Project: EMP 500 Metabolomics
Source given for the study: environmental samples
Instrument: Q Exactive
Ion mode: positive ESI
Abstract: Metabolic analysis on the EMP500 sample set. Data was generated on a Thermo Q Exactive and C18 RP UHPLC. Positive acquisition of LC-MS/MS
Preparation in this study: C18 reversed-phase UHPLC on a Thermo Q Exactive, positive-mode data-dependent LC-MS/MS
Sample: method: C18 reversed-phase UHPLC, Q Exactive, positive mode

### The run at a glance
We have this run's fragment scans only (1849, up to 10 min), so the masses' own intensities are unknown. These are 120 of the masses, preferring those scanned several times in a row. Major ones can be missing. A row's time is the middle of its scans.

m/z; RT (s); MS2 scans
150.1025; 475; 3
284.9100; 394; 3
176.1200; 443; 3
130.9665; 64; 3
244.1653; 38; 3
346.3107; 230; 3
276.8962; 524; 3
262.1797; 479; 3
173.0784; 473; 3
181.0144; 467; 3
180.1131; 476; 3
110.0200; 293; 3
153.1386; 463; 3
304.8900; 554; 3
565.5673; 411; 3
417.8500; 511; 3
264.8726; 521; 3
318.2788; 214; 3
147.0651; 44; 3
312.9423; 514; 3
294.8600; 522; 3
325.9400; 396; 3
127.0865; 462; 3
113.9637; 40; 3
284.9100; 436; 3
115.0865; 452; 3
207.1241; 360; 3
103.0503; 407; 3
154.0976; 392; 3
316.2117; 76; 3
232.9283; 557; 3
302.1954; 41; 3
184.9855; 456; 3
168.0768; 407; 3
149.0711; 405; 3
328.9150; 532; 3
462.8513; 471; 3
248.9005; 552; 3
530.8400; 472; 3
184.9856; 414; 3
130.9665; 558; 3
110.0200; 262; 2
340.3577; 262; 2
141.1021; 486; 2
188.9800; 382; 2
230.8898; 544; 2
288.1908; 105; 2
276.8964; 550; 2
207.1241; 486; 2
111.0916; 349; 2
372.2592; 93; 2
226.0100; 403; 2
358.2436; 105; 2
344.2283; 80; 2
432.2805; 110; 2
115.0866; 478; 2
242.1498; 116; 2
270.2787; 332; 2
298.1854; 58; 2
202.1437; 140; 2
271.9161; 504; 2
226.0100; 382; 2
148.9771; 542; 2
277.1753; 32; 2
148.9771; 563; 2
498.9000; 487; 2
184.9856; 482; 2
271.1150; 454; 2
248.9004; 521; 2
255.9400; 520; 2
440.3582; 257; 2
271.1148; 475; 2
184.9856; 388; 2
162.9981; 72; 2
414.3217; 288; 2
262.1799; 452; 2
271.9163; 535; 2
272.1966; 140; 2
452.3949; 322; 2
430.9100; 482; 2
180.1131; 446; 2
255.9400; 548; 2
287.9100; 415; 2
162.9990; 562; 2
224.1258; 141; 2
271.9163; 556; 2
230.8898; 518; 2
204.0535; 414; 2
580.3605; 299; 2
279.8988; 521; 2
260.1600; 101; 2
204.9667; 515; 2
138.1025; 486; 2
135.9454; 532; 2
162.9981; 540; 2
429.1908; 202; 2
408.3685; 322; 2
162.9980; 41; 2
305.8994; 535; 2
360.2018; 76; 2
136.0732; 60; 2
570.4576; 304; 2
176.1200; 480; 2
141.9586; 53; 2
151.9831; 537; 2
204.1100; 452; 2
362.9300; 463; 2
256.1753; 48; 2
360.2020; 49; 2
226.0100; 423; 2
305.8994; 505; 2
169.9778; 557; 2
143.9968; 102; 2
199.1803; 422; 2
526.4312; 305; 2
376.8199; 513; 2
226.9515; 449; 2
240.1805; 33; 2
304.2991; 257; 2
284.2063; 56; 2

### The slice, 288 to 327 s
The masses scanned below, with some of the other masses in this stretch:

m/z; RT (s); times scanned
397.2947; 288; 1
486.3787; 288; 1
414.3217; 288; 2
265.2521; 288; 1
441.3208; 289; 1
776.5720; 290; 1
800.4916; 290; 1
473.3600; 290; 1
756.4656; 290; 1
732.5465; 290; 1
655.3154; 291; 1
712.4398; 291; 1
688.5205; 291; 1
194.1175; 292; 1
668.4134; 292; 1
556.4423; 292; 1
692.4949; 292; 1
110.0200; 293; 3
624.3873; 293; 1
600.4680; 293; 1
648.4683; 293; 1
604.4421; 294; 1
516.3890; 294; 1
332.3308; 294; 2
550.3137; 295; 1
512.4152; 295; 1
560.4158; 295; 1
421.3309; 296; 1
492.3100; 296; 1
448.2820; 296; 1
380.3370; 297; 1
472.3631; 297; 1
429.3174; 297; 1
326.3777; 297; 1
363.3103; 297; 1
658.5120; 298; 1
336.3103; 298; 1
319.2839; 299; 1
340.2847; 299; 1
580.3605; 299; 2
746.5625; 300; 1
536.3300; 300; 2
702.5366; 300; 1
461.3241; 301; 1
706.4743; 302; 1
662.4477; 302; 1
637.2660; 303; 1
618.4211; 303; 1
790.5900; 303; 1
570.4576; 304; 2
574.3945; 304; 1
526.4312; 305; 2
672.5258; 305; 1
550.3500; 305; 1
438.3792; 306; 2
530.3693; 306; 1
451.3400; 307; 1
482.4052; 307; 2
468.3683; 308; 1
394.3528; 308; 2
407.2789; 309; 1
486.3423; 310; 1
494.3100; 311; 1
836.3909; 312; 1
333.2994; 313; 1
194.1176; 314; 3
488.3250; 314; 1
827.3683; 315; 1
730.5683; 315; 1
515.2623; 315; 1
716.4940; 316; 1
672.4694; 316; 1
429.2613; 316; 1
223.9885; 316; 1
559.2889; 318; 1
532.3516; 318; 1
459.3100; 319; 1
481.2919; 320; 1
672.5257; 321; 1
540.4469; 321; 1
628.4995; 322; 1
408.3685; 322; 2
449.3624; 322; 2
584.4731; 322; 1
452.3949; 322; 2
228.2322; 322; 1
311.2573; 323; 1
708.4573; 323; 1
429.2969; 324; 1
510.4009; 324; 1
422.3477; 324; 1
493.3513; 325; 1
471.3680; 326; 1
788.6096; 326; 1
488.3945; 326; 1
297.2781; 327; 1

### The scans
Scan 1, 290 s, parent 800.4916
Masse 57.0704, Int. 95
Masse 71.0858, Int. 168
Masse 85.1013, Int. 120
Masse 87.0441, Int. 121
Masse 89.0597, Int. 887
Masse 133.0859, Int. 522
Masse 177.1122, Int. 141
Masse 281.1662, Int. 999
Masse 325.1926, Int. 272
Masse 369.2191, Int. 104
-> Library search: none. No confident formula. Small ions: 133.0859 C6H13O3+, 89.0597 C4H9O2+, 87.0441 C4H7O2+, 85.1013 C6H13+, 71.0858 C5H11+, 57.0704 C4H9+.

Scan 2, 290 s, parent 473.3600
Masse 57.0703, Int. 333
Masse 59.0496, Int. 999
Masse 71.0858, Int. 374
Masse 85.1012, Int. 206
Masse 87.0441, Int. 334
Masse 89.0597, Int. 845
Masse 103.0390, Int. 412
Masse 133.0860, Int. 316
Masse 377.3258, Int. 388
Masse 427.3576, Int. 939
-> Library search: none. No confident formula. Small ions: 133.0860 C6H13O3+, 103.0390 C4H7O3+, 89.0597 C4H9O2+, 87.0441 C4H7O2+, 85.1012 C6H13+, 71.0858 C5H11+, 59.0496 C3H7O+, 57.0703 C4H9+.

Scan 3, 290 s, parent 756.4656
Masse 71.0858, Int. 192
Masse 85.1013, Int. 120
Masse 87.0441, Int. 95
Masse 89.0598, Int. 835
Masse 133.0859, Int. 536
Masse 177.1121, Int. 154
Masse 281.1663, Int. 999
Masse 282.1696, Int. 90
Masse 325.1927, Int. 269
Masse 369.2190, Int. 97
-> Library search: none. Candidate ion formulas, none certain: C36H71NO13P+, score 0.22. Small ions: 133.0859 C6H13O3+, 89.0598 C4H9O2+, 87.0441 C4H7O2+, 85.1013 C6H13+, 71.0858 C5H11+.

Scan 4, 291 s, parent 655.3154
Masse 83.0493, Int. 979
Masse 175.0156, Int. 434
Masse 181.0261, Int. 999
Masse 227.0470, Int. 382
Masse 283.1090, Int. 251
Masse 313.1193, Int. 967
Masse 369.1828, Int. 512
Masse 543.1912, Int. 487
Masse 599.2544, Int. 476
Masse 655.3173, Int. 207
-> Ion formula probably C33H53O9P2+.
Annotated peaks: m/z 83.0493 C5H7O+ | m/z 175.0156 C6H8O4P+ | m/z 181.0261 C5H10O5P+ | m/z 227.0470 C10H12O4P+ | m/z 283.1090 C14H20O4P+ | m/z 313.1193 C15H22O5P+ | m/z 369.1828 C19H30O5P+ | m/z 543.1912 C25H37O9P2+ | m/z 599.2544 C29H45O9P2+ (C4H8 lost) | m/z 655.3173 precursor
Structure candidates for C33H52O9P2 [M+H]+, most likely first: CC(C)(C)c1ccc(OP(=O)(O)OCC2(CO)COP(=O)(Oc3ccc(C(C)(C)C)cc3C(C)(C)C)OC2)c(C(C)(C)C)c1 (in silico): 13% | other: 87%

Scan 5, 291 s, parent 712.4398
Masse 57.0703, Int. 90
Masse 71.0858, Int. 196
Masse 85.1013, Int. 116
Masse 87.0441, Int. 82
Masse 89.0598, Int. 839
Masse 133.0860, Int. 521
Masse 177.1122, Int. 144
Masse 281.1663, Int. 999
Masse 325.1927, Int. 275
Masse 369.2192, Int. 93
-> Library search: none. Candidate ion formulas, none certain: C34H67NO12P+, score 0.69. Assuming C34H67NO12P+: assigned product ions: 369.2192 C20H34O4P+, 325.1927 C18H30O3P+, 177.1122 C8H17O4+, 133.0860 C6H13O3+, 89.0598 C4H9O2+, 87.0441 C4H7O2+, 85.1013 C6H13+, 71.0858 C5H11+, 57.0703 C4H9+.

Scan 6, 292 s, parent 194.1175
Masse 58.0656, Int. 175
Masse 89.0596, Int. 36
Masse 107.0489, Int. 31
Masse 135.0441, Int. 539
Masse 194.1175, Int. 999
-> C11H16NO2+; most likely C11H16NO2 as [M]+. No structure assigned.
Annotated peaks: m/z 58.0656 C3H8N+ | m/z 107.0489 C7H7O+ (C4H9NO lost) | m/z 135.0441 C8H7O2+ (C3H9N lost) | m/z 194.1175 precursor
Structure candidates for C11H16NO2 [M]+, most likely first: (4-carboxyphenyl)methyl-trimethylazanium, C[N+](C)(C)Cc1ccc(C(=O)O)cc1: 57% | (3-carboxyphenyl)methyl-trimethylazanium, C[N+](C)(C)Cc1cccc(C(=O)O)c1: 6% | other: 37%

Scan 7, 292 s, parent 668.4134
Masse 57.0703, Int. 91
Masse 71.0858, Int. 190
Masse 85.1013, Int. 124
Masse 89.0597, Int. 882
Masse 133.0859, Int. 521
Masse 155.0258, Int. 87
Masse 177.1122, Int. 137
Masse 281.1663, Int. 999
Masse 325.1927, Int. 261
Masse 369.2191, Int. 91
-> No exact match. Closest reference: Nonoxynol-9, CCCCCCCCCc1ccc(OCCOCCOCCOCCOCCOCCOCCOCCOCCO)cc1 ([M+NH4]+ 634.4525), shifted by +33.9610 (+Cl -H). Formula C33H59ClO10, [M+NH4]+. Most simply a chlorinated form, position undetermined. The formula is firmer than the structure.
Annotated peaks: m/z 57.0703 C4H9+ | m/z 71.0858 C5H11+ | m/z 85.1013 C6H13+ | m/z 89.0597 C4H9O2+ | m/z 133.0859 C6H13O3+ | m/z 155.0258 C8H8ClO+ | m/z 177.1122 C8H17O4+ | m/z 281.1663 C17H26ClO+ | m/z 325.1927 C19H30ClO2+

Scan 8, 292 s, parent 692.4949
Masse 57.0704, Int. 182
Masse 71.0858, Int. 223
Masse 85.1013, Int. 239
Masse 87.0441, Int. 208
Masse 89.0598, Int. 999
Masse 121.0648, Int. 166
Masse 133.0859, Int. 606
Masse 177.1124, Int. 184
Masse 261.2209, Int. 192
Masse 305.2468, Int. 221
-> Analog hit: Nonoxynol-9 | CCCCCCCCCc1ccc(OCCOCCOCCOCCOCCOCCOCCOCCOCCO)cc1 | [M+NH4]+ | delta +58.0419 | +C3H6O. That gives C36H66O11 ([M+NH4]+). Treat the relationship as a lead only.
Annotated peaks: m/z 57.0704 C4H9+ | m/z 71.0858 C5H11+ | m/z 85.1013 C6H13+ | m/z 87.0441 C4H7O2+ | m/z 89.0598 C4H9O2+ | m/z 121.0648 C8H9O+ | m/z 133.0859 C6H13O3+ | m/z 177.1124 C8H17O4+ | m/z 305.2468 C20H33O2+

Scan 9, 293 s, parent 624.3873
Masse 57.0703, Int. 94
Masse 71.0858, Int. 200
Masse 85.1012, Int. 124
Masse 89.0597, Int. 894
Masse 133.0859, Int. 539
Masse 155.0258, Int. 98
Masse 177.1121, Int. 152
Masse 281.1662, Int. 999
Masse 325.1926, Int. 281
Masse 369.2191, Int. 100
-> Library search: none. Candidate ion formulas, none certain: C30H59NO10P+, score 0.86. Assuming C30H59NO10P+: fragments: 325.1926 C18H30O3P+, 177.1121 C8H17O4+, 133.0859 C6H13O3+, 89.0597 C4H9O2+, 85.1012 C6H13+, 71.0858 C5H11+, 57.0703 C4H9+.

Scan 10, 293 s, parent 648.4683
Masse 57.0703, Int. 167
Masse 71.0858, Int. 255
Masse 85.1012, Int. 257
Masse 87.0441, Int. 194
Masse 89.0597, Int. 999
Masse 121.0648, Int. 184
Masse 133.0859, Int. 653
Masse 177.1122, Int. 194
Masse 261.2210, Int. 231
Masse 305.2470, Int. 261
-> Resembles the [M+NH4]+ spectrum of Nonoxynol-9 (CCCCCCCCCc1ccc(OCCOCCOCCOCCOCCOCCOCCOCCOCCO)cc1, m/z 634.4525); the precursor differs by +CH2. So [M+NH4]+ of C34H62O10. Likely change: one more CH2 (methylated form or homolog).
Annotated peaks: m/z 57.0703 C4H9+ | m/z 71.0858 C5H11+ | m/z 85.1012 C6H13+ | m/z 87.0441 C4H7O2+ | m/z 121.0648 C8H9O+ | m/z 261.2210 C18H29O+ | m/z 305.2470 C20H33O2+

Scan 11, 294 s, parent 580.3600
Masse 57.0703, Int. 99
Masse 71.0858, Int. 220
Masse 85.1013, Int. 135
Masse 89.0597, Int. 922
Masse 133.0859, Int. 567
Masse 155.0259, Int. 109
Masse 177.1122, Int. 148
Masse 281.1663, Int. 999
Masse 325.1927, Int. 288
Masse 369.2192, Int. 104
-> C29H55ClNO8+; most likely C29H51ClO8 as [M+NH4]+. No structure assigned.
Annotated peaks: m/z 57.0703 C4H9+ | m/z 71.0858 C5H11+ | m/z 85.1013 C6H13+ | m/z 155.0259 C8H8ClO+ | m/z 281.1663 C17H26ClO+
Structure candidates for C29H51ClO8 [M+NH4]+, most likely first: CCCCCCCCCc1ccc(OCCOCCOCCOCCOCCOCCOCCO)c(Cl)c1 (in silico): 16% | other: 84%

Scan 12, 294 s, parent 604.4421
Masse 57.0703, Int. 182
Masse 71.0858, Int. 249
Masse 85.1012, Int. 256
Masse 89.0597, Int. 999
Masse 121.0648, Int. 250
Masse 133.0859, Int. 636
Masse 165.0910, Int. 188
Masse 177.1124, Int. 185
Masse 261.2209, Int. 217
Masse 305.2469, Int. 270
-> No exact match. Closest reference: Nonoxynol-9, CCCCCCCCCc1ccc(OCCOCCOCCOCCOCCOCCOCCOCCOCCO)cc1 ([M+NH4]+ 634.4525), shifted by -30.0106 (-CH2O). Ion C32H62NO9+, neutral C32H58O9. The formula is firmer than the structure.
Annotated peaks: m/z 57.0703 C4H9+ | m/z 71.0858 C5H11+ | m/z 85.1012 C6H13+ | m/z 121.0648 C8H9O+ | m/z 165.0910 C10H13O2+ | m/z 261.2209 C18H29O+ | m/z 305.2469 C20H33O2+

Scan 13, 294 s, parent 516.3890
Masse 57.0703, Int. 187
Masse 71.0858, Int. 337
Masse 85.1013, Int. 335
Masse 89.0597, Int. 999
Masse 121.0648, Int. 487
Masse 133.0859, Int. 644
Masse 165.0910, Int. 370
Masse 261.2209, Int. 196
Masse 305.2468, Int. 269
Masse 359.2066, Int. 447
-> The ion is C28H54NO7+.
Annotated peaks: m/z 57.0703 C4H9+ | m/z 71.0858 C5H11+ | m/z 85.1013 C6H13+ | m/z 121.0648 C8H9O+ | m/z 165.0910 C10H13O2+ | m/z 261.2209 C18H29O+ | m/z 359.2066 C18H31O7+

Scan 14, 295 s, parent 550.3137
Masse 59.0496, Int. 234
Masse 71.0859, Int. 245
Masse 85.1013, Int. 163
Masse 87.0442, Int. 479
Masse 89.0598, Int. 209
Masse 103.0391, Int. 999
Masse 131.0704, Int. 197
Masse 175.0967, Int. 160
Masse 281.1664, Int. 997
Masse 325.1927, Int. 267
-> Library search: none. Candidate ion formulas, none certain: C26H49NO9P+, score 0.85. Assuming C26H49NO9P+: peaks explained: 325.1927 C18H30O3P+, 175.0967 C8H15O4+, 131.0704 C6H11O3+, 103.0391 C4H7O3+, 89.0598 C4H9O2+, 87.0442 C4H7O2+, 85.1013 C6H13+, 71.0859 C5H11+, 59.0496 C3H7O+.

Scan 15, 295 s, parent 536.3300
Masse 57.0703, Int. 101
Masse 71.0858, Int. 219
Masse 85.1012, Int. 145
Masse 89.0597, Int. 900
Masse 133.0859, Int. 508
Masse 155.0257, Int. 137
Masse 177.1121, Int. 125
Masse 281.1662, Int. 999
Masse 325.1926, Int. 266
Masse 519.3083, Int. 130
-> Ion formula probably C24H52NNaO8P+. This ion alone may not settle the call.
Annotated peaks: m/z 57.0703 C4H9+ | m/z 71.0858 C5H11+ | m/z 85.1012 C6H13+ | m/z 89.0597 C4H9O2+ | m/z 133.0859 C6H13O3+ | m/z 177.1121 C8H17O4+ | m/z 519.3083 C24H49NaO8P+ (NH3 lost)

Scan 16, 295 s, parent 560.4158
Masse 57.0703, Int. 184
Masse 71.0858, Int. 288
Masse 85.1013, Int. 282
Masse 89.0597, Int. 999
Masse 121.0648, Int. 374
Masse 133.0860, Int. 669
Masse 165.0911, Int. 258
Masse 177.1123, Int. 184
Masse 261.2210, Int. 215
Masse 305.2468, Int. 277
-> C30H58NO8+; most likely C30H54O8 as [M+NH4]+. No structure assigned.
Annotated peaks: m/z 57.0703 C4H9+ | m/z 71.0858 C5H11+ | m/z 85.1013 C6H13+ | m/z 121.0648 C8H9O+ | m/z 165.0911 C10H13O2+ | m/z 261.2210 C18H29O+ | m/z 305.2468 C20H33O2+

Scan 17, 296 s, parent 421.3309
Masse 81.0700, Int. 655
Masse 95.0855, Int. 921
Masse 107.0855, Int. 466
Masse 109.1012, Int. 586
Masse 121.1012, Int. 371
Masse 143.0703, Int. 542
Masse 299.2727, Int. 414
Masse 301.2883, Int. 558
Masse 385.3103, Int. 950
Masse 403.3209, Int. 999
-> The ion is C26H45O4+.
Annotated peaks: m/z 81.0700 C6H9+ | m/z 95.0855 C7H11+ | m/z 107.0855 C8H11+ | m/z 109.1012 C8H13+ | m/z 121.1012 C9H13+ | m/z 143.0703 C7H11O3+ | m/z 299.2727 C22H35+ | m/z 301.2883 C22H37+ | m/z 385.3103 C26H41O2+ (2 H2O lost) | m/z 403.3209 C26H43O3+ (H2O lost)

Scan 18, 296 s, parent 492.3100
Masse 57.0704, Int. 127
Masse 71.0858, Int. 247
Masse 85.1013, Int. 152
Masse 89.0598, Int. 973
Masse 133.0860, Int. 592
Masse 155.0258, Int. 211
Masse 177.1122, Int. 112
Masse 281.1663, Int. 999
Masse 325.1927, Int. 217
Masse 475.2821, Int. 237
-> The ion is C31H42NO4+. This scan alone may not settle the call.
Annotated peaks: m/z 57.0704 C4H9+ | m/z 71.0858 C5H11+ | m/z 85.1013 C6H13+ | m/z 475.2821 C31H39O4+ (NH3 lost)

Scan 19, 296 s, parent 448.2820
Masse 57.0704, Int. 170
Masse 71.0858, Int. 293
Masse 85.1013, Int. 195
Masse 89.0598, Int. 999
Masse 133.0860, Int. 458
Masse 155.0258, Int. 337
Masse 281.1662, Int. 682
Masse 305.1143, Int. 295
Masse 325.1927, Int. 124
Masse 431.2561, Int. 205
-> C23H43ClNO5+; most likely C23H39ClO5 as [M+NH4]+. No structure assigned.
Annotated peaks: m/z 57.0704 C4H9+ | m/z 71.0858 C5H11+ | m/z 85.1013 C6H13+ | m/z 155.0258 C8H8ClO+ | m/z 305.1143 C14H22ClO5+ | m/z 431.2561 C23H40ClO5+ (NH3 lost)

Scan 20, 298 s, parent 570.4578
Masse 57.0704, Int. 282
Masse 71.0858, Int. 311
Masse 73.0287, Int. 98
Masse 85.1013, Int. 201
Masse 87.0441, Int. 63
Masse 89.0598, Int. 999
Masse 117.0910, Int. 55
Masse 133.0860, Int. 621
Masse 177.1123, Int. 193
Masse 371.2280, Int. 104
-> Tentatively CCCCCCCCCCCCCOCCOCCOCCOCCOCCOCCOCCOCCO or a related isomer (C29H60O9, [M+NH4]+).
Annotated peaks: m/z 57.0704 C4H9+ | m/z 71.0858 C5H11+ | m/z 73.0287 C3H5O2+ | m/z 85.1013 C6H13+ | m/z 87.0441 C4H7O2+ | m/z 89.0598 C4H9O2+ | m/z 117.0910 C6H13O2+ | m/z 133.0860 C6H13O3+ | m/z 177.1123 C8H17O4+ | m/z 371.2280 C16H35O9+
Structure candidates for C29H60O9 [M+NH4]+, most likely first: CCCCCCCCCCCCCOCCOCCOCCOCCOCCOCCOCCOCCO: 41% | CC(C)CCCCCCCCCCOCCOCCOCCOCCOCCOCCOCCOCCO: 10% | other: 49%

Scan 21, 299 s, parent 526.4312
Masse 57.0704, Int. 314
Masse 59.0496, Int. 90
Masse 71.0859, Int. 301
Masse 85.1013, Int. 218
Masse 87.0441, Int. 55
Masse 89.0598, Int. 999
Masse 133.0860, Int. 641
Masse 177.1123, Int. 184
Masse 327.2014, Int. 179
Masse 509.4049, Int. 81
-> Tentatively CCCCCCCCCCCCCOCCOCCOCCOCCOCCOCCOCCO or a related isomer (C27H56O8, [M+NH4]+).
Annotated peaks: m/z 57.0704 C4H9+ | m/z 59.0496 C3H7O+ | m/z 71.0859 C5H11+ | m/z 85.1013 C6H13+ | m/z 87.0441 C4H7O2+ | m/z 327.2014 C14H31O8+ | m/z 509.4049 C27H57O8+ (NH3 lost)

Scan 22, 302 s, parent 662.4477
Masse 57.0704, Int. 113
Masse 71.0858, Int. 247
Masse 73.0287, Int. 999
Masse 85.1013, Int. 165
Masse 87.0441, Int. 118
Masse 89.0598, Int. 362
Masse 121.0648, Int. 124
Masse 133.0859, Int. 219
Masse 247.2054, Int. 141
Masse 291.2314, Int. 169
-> C34H64NO11+; most likely C34H60O11 as [M+NH4]+. No structure assigned.
Annotated peaks: m/z 57.0704 C4H9+ | m/z 71.0858 C5H11+ | m/z 73.0287 C3H5O2+ | m/z 85.1013 C6H13+ | m/z 87.0441 C4H7O2+ | m/z 89.0598 C4H9O2+ | m/z 121.0648 C8H9O+ | m/z 133.0859 C6H13O3+ | m/z 247.2054 C17H27O+ | m/z 291.2314 C19H31O2+
Structure candidates for C34H60O11 [M+NH4]+, most likely first: CCCCCCCCCc1ccc(OCCOCCOCCOCCOCCOCCOCCOCCOCCOC=O)cc1 (in silico): 18% | CCCCCCCCCc1ccc(OCCOCCOCCOCCOCCOCCOCCOCCOCCC(=O)O)cc1: 4% | other: 78%

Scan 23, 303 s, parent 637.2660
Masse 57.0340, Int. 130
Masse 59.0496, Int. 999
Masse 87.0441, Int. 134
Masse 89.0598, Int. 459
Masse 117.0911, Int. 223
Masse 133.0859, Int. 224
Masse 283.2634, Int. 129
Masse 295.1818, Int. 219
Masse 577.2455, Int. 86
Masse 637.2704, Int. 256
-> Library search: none. No confident formula. Small ions: 117.0911 C6H13O2+, 89.0598 C4H9O2+, 87.0441 C4H7O2+, 59.0496 C3H7O+, 57.0340 C3H5O+.

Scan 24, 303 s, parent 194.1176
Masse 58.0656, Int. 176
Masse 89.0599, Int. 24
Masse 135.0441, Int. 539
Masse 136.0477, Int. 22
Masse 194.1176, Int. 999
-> C11H16NO2+; most likely C11H16NO2 as [M]+. No structure assigned.
Annotated peaks: m/z 58.0656 C3H8N+ | m/z 135.0441 C8H7O2+ (C3H9N lost) | m/z 194.1176 precursor
Structure candidates for C11H16NO2 [M]+, most likely first: (4-carboxyphenyl)methyl-trimethylazanium, C[N+](C)(C)Cc1ccc(C(=O)O)cc1: 57% | (3-carboxyphenyl)methyl-trimethylazanium, C[N+](C)(C)Cc1cccc(C(=O)O)c1: 6% | other: 37%

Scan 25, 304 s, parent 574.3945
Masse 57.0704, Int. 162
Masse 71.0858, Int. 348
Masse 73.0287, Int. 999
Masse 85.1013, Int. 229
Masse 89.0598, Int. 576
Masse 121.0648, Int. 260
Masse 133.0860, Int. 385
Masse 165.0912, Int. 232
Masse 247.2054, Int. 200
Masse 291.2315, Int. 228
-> Tentatively CCCCCCCCCc1ccc(OCCOCCOCCOCCOCCOCCOCCC(=O)O)cc1 or a related isomer (C30H52O9, [M+NH4]+).
Annotated peaks: m/z 57.0704 C4H9+ | m/z 71.0858 C5H11+ | m/z 73.0287 C3H5O2+ | m/z 85.1013 C6H13+ | m/z 89.0598 C4H9O2+ | m/z 121.0648 C8H9O+ | m/z 133.0860 C6H13O3+ | m/z 165.0912 C10H13O2+ | m/z 247.2054 C17H27O+ | m/z 291.2315 C19H31O2+
Structure candidates for C30H52O9 [M+NH4]+, most likely first: CCCCCCCCCc1ccc(OCCOCCOCCOCCOCCOCCOCCC(=O)O)cc1: 21% | CCCCCCCCCc1ccc(OCCOCCOCCOCCOCCOCCOCCOC=O)cc1 (in silico): 5% | other: 74%

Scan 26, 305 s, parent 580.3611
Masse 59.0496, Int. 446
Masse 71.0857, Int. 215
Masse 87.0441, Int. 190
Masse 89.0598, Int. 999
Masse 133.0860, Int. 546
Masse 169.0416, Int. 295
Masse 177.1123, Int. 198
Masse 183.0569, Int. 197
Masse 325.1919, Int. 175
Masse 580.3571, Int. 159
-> C29H55ClNO8+; most likely C29H51ClO8 as [M+NH4]+. No structure assigned. This scan alone may not settle the call.
Annotated peaks: m/z 59.0496 C3H7O+ | m/z 71.0857 C5H11+ | m/z 87.0441 C4H7O2+ | m/z 169.0416 C9H10ClO+ | m/z 183.0569 C10H12ClO+ | m/z 580.3571 precursor
Structure candidates for C29H51ClO8 [M+NH4]+, most likely first: CCCCCCCCCc1ccc(OCCOCCOCCOCCOCCOCCOCCO)c(Cl)c1 (in silico): 10% | other: 90%

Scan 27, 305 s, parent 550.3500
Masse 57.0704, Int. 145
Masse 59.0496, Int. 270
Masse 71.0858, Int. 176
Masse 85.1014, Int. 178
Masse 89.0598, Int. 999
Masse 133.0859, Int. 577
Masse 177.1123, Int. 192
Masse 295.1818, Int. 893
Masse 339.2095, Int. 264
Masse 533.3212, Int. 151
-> Ion formula probably C27H53NO8P+.
Annotated peaks: m/z 57.0704 C4H9+ | m/z 59.0496 C3H7O+ | m/z 71.0858 C5H11+ | m/z 85.1014 C6H13+

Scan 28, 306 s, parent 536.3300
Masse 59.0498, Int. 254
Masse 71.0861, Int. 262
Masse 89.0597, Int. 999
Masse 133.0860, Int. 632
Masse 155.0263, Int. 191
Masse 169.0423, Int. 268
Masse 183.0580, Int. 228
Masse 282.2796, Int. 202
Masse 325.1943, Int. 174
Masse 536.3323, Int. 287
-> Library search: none. No confident formula. Small ions: 133.0860 C6H13O3+, 89.0597 C4H9O2+, 71.0861 C5H11+, 59.0498 C3H7O+.

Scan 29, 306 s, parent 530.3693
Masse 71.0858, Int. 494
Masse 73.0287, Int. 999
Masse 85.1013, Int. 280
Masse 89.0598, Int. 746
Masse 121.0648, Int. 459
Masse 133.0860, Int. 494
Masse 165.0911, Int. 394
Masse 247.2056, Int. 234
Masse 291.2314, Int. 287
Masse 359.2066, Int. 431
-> Tentatively CCCCCCCCc1ccc(OCCOCCOCCOCCOCCOCCOCC=O)cc1 or a related isomer (C28H48O8, [M+NH4]+).
Annotated peaks: m/z 71.0858 C5H11+ | m/z 73.0287 C3H5O2+ | m/z 85.1013 C6H13+ | m/z 121.0648 C8H9O+ | m/z 165.0911 C10H13O2+ | m/z 247.2056 C17H27O+ | m/z 291.2314 C19H31O2+ | m/z 359.2066 C18H31O7+

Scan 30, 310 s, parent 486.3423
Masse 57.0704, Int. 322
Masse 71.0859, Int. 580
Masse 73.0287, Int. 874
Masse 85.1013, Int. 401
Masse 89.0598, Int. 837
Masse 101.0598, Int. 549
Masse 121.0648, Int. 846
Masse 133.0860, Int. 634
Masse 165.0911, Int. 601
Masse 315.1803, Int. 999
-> C26H48NO7+; most likely C26H44O7 as [M+NH4]+. No structure assigned.
Annotated peaks: m/z 57.0704 C4H9+ | m/z 71.0859 C5H11+ | m/z 73.0287 C3H5O2+ | m/z 85.1013 C6H13+ | m/z 101.0598 C5H9O2+ | m/z 121.0648 C8H9O+ | m/z 165.0911 C10H13O2+ | m/z 315.1803 C16H27O6+

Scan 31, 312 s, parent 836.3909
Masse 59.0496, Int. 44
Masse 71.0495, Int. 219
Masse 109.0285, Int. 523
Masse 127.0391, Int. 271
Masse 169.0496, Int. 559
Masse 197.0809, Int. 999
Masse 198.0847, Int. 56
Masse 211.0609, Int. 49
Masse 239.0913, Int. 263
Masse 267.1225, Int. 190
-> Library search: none. No confident formula. Small ions: 127.0391 C6H7O3+, 109.0285 C6H5O2+, 71.0495 C4H7O+.

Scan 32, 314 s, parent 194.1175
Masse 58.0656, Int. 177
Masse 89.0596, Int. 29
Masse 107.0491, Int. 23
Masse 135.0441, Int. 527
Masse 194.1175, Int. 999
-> C11H16NO2+; most likely C11H16NO2 as [M]+. No structure assigned.
Annotated peaks: m/z 58.0656 C3H8N+ | m/z 107.0491 C7H7O+ (C4H9NO lost) | m/z 135.0441 C8H7O2+ (C3H9N lost) | m/z 194.1175 precursor
Structure candidates for C11H16NO2 [M]+, most likely first: (4-carboxyphenyl)methyl-trimethylazanium, C[N+](C)(C)Cc1ccc(C(=O)O)cc1: 57% | (3-carboxyphenyl)methyl-trimethylazanium, C[N+](C)(C)Cc1cccc(C(=O)O)c1: 6% | other: 37%

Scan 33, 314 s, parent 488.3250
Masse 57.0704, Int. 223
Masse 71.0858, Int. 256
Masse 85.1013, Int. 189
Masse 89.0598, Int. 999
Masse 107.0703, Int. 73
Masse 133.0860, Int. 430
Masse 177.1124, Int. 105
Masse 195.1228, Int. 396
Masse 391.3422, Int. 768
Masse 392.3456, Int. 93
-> [M+NH4]+ of C22H46O8S; probably CCCCCCCCCCCCCCOCCOCCOCCOCCOS(=O)(=O)O or a near isomer.
Annotated peaks: m/z 57.0704 C4H9+ | m/z 71.0858 C5H11+ | m/z 85.1013 C6H13+ | m/z 89.0598 C4H9O2+ | m/z 107.0703 C4H11O3+ | m/z 133.0860 C6H13O3+ | m/z 177.1124 C8H17O4+ | m/z 195.1228 C8H19O5+ | m/z 391.3422 C22H47O5+ (H3NO3S lost)

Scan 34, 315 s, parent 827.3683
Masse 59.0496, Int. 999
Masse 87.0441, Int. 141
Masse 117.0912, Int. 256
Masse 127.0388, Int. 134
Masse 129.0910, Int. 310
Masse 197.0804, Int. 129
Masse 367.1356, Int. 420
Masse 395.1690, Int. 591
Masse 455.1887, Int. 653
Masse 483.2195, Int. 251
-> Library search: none. No confident formula. Small ions: 129.0910 C7H13O2+, 117.0912 C6H13O2+, 87.0441 C4H7O2+, 59.0496 C3H7O+.

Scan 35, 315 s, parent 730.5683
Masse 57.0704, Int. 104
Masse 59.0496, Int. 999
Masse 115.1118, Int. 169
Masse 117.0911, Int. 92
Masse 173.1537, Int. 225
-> C37H80NO12+; most likely C37H76O12 as [M+NH4]+. No structure assigned.
Annotated peaks: m/z 57.0704 C4H9+ | m/z 59.0496 C3H7O+ | m/z 115.1118 C7H15O+ | m/z 117.0911 C6H13O2+ | m/z 173.1537 C10H21O2+
Structure candidates for C37H76O12 [M+NH4]+, most likely first: CCCCOCC(C)OCC(C)OCC(C)OCC(C)OCC(C)OCC(C)OCC(C)OCC(C)OCC(C)OCC(C)OCC(C)O: 20% | CCCCOC(C)COC(C)COC(C)COC(C)COC(C)COC(C)COC(C)COC(C)COC(C)COC(C)COC(C)CO: 11% | other: 69%

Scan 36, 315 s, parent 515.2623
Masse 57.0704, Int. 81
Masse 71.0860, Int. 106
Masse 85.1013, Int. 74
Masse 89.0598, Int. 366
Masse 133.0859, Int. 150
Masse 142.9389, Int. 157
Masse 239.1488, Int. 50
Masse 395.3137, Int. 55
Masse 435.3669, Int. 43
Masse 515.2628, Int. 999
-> Appears at about the same time as scan 33, and the two masses fit one molecule, C22H46O8S, as [M+NH4]+ there and [M+2Na-H]+ here. Going by this scan only: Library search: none. No confident formula. Small ions: 133.0859 C6H13O3+, 89.0598 C4H9O2+, 85.1013 C6H13+, 71.0860 C5H11+, 57.0704 C4H9+.

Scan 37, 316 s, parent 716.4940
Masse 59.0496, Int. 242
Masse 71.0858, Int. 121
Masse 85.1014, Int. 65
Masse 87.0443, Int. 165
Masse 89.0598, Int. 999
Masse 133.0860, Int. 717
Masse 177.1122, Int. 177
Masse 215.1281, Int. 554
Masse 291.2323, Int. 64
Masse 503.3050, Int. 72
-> Ion formula probably C38H70NO11+. This scan alone may not settle the call.
Annotated peaks: m/z 59.0496 C3H7O+ | m/z 71.0858 C5H11+ | m/z 85.1014 C6H13+ | m/z 87.0443 C4H7O2+ | m/z 215.1281 C11H19O4+ | m/z 291.2323 C19H31O2+
Structure candidates for C38H66O11 [M+NH4]+, most likely first: CC(C)C1=CC2=CCC3C(C)(C(=O)OCCOCCOCCOCCOCCOCCOCCOCCOCCO)CCCC3(C)C2CC1 (in silico): 11% | other: 89%

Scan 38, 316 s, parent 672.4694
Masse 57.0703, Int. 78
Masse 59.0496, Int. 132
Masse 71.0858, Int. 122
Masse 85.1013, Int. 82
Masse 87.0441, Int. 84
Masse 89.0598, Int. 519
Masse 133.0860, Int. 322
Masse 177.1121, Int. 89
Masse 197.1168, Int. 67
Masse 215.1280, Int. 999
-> Ion formula probably C36H66NO10+. This scan alone may not settle the call.
Annotated peaks: m/z 57.0703 C4H9+ | m/z 59.0496 C3H7O+ | m/z 71.0858 C5H11+ | m/z 85.1013 C6H13+ | m/z 87.0441 C4H7O2+ | m/z 197.1168 C11H17O3+ | m/z 215.1280 C11H19O4+

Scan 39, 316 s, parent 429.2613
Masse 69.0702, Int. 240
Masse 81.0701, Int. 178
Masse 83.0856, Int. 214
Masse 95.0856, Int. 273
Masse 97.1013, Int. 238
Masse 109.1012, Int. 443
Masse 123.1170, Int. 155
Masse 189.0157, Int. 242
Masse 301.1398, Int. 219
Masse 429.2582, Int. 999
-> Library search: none. Candidate ion formulas, none certain: C19H42O8P+, score 0.21; C24H38NaO5+, score 0.09. Small ions: 123.1170 C9H15+, 109.1012 C8H13+, 97.1013 C7H13+, 95.0856 C7H11+, 83.0856 C6H11+, 81.0701 C6H9+, 69.0702 C5H9+.

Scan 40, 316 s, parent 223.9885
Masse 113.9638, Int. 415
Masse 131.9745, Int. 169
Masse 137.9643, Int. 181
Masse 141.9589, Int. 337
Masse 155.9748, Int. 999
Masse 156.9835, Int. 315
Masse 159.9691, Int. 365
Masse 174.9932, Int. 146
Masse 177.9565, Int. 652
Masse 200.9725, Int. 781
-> Likely inorganic or metal-containing ion.

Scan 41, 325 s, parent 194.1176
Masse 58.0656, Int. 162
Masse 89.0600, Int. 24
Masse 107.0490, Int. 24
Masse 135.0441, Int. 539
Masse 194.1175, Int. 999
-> C11H16NO2+; most likely C11H16NO2 as [M]+. No structure assigned.
Annotated peaks: m/z 58.0656 C3H8N+ | m/z 107.0490 C7H7O+ (C4H9NO lost) | m/z 135.0441 C8H7O2+ (C3H9N lost) | m/z 194.1175 precursor
Structure candidates for C11H16NO2 [M]+, most likely first: (4-carboxyphenyl)methyl-trimethylazanium, C[N+](C)(C)Cc1ccc(C(=O)O)cc1: 57% | (3-carboxyphenyl)methyl-trimethylazanium, C[N+](C)(C)Cc1cccc(C(=O)O)c1: 6% | other: 37%

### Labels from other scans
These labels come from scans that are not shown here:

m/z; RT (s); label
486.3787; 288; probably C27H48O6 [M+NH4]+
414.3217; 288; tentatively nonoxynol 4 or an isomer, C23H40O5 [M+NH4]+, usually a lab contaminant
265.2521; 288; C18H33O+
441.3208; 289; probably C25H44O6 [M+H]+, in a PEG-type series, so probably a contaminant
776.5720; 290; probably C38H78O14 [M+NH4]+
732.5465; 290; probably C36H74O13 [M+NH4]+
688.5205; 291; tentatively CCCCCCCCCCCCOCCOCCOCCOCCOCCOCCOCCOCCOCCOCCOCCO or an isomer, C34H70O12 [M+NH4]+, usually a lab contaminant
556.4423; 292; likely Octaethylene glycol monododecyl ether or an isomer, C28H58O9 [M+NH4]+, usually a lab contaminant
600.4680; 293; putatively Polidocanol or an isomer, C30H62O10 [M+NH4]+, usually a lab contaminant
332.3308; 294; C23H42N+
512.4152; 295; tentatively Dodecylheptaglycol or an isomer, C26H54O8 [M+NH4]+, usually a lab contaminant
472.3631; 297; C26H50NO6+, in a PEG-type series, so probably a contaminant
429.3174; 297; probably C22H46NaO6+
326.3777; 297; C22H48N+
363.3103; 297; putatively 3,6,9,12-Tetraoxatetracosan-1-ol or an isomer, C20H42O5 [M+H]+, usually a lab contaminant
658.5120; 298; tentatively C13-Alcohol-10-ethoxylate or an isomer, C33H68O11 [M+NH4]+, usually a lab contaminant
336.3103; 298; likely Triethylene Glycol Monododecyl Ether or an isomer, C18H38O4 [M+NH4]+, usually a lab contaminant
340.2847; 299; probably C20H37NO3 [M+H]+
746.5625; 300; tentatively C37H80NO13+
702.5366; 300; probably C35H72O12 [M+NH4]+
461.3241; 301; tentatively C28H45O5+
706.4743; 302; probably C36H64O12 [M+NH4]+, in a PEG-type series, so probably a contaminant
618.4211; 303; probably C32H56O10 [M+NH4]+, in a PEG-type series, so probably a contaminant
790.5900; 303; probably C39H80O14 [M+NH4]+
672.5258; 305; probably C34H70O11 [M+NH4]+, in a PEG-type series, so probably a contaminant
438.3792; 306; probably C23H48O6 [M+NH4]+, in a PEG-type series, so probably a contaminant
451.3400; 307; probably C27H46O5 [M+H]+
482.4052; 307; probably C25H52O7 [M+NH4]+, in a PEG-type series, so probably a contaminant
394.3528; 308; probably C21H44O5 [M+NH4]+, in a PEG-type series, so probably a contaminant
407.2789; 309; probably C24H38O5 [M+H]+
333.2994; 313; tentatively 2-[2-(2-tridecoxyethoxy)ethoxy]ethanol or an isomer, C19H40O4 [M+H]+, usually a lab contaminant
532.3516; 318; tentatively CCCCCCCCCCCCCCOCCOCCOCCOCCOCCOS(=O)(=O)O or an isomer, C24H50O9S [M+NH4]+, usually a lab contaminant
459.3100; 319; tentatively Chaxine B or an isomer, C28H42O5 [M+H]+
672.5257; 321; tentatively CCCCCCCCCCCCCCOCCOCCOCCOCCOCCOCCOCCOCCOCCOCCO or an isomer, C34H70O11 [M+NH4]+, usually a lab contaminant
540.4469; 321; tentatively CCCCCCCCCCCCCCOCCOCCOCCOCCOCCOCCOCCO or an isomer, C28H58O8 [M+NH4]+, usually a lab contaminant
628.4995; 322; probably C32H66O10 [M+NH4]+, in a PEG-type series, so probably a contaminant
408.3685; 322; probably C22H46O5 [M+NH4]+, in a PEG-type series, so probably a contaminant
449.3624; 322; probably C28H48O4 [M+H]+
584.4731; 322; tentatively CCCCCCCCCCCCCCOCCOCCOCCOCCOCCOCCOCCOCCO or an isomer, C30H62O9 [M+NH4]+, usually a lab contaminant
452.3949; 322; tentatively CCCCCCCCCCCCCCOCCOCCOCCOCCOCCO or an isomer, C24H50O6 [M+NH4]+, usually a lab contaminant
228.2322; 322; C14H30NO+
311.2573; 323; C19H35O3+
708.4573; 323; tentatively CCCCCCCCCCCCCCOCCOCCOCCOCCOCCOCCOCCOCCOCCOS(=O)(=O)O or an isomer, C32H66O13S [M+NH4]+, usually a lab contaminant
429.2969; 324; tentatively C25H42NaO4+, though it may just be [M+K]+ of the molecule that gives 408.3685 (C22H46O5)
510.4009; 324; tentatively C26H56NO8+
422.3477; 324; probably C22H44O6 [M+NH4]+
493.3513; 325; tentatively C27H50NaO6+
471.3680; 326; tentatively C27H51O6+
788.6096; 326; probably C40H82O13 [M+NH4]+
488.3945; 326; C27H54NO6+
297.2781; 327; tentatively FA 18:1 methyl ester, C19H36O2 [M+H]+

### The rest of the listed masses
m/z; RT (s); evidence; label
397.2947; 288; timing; probably [M+H]+ of the molecule that gives 414.3217 (tentatively nonoxynol 4 or an isomer), usually a lab contaminant
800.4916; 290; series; probably a PEG-type polymer or detergent, one of a series with steps of C2H4O
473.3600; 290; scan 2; unknown
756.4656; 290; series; probably a PEG-type polymer or detergent, one of a series with steps of C2H4O
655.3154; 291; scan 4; tentatively C33H53O9P2+
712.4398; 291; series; probably a PEG-type polymer or detergent, one of a series with steps of C2H4O
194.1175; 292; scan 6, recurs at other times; probably C11H16NO2 [M]+ (perhaps background, or a peak's tail)
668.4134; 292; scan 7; probably C33H59ClO10 [M+NH4]+, in a PEG-type series, so probably a contaminant
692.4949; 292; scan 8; probably C36H66O11 [M+NH4]+, in a PEG-type series, so probably a contaminant
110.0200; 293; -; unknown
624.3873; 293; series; probably a PEG-type polymer or detergent, one of a series with steps of C2H4O
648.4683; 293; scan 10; probably C34H62O10 [M+NH4]+, in a PEG-type series, so probably a contaminant
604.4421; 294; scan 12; probably C32H58O9 [M+NH4]+, in a PEG-type series, so probably a contaminant
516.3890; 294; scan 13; C28H54NO7+, in a PEG-type series, so probably a contaminant
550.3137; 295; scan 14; unknown
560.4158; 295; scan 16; probably C30H54O8 [M+NH4]+, in a PEG-type series, so probably a contaminant
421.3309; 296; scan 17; C26H45O4+
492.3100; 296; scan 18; probably C31H42NO4+
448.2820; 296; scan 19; probably C23H39ClO5 [M+NH4]+
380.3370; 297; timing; probably [M+NH4]+ of the molecule that gives 363.3103 (putatively 3,6,9,12-Tetraoxatetracosan-1-ol or an isomer), usually a lab contaminant
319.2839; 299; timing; probably [M+H]+ of the molecule that gives 336.3103 (likely Triethylene Glycol Monododecyl Ether or an isomer), usually a lab contaminant
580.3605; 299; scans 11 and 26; probably C29H51ClO8 [M+NH4]+, in a PEG-type series, so probably a contaminant
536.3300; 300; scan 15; tentatively C24H52NNaO8P+
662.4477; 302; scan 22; probably C34H60O11 [M+NH4]+, in a PEG-type series, so probably a contaminant
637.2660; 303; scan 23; unknown
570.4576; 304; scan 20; tentatively CCCCCCCCCCCCCOCCOCCOCCOCCOCCOCCOCCOCCO or an isomer, C29H60O9 [M+NH4]+, usually a lab contaminant
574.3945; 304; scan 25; tentatively CCCCCCCCCc1ccc(OCCOCCOCCOCCOCCOCCOCCC(=O)O)cc1 or an isomer, C30H52O9 [M+NH4]+, usually a lab contaminant
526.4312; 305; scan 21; tentatively CCCCCCCCCCCCCOCCOCCOCCOCCOCCOCCOCCO or an isomer, C27H56O8 [M+NH4]+, usually a lab contaminant
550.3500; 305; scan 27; tentatively C27H53NO8P+
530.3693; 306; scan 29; tentatively CCCCCCCCc1ccc(OCCOCCOCCOCCOCCOCCOCC=O)cc1 or an isomer, C28H48O8 [M+NH4]+, usually a lab contaminant
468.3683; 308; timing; probably [M+NH4]+ of the molecule that gives 451.3400 (C27H46O5)
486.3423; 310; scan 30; probably C26H44O7 [M+NH4]+, in a PEG-type series, so probably a contaminant
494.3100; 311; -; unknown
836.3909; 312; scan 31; unknown
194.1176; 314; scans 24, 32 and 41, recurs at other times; probably C11H16NO2 [M]+ (perhaps background, or a peak's tail)
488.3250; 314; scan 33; likely CCCCCCCCCCCCCCOCCOCCOCCOCCOS(=O)(=O)O or an isomer, C22H46O8S [M+NH4]+, usually a lab contaminant
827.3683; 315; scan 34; unknown
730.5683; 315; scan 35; probably C37H76O12 [M+NH4]+, in a PEG-type series, so probably a contaminant
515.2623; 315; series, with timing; probably [M+2Na-H]+ of the molecule that gives 488.3250 (likely CCCCCCCCCCCCCCOCCOCCOCCOCCOS(=O)(=O)O or an isomer), usually a lab contaminant
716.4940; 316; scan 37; tentatively C38H70NO11+
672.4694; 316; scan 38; tentatively C36H66NO10+
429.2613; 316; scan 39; unknown
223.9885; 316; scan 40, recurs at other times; probably an inorganic or metal-containing ion (perhaps background, or a peak's tail)
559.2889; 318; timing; probably [M+2Na-H]+ of the molecule that gives 532.3516 (tentatively CCCCCCCCCCCCCCOCCOCCOCCOCCOCCOS(=O)(=O)O or an isomer), usually a lab contaminant
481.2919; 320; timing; probably [M+Na]+ of the molecule that gives 459.3100 (tentatively Chaxine B or an isomer)

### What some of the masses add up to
- At 288 s, 2 masses probably come from one molecule, tentatively nonoxynol 4 or an isomer (C23H40O5), usually a lab contaminant: 414.3217 [M+NH4]+ and 397.2947 [M+H]+.
- At 297 s, 2 masses probably come from one molecule, putatively 3,6,9,12-Tetraoxatetracosan-1-ol or an isomer (C20H42O5), usually a lab contaminant: 363.3103 [M+H]+ and 380.3370 [M+NH4]+.
- At 298 s, 2 masses probably come from one molecule, likely Triethylene Glycol Monododecyl Ether or an isomer (C18H38O4), usually a lab contaminant: 336.3103 [M+NH4]+ and 319.2839 [M+H]+.
- At 307 s, 2 masses probably come from one molecule, C27H46O5: 451.3400 [M+H]+ and 468.3683 [M+NH4]+.
- At 314 s, 2 masses probably come from one molecule, likely CCCCCCCCCCCCCCOCCOCCOCCOCCOS(=O)(=O)O or an isomer (C22H46O8S), usually a lab contaminant: 488.3250 [M+NH4]+ and 515.2623 [M+2Na-H]+.
- At 318 s, 2 masses probably come from one molecule, tentatively CCCCCCCCCCCCCCOCCOCCOCCOCCOCCOS(=O)(=O)O or an isomer (C24H50O9S), usually a lab contaminant: 532.3516 [M+NH4]+ and 559.2889 [M+2Na-H]+.
- At 319 s, 2 masses probably come from one molecule, tentatively Chaxine B or an isomer (C28H42O5): 459.3100 [M+H]+ and 481.2919 [M+Na]+.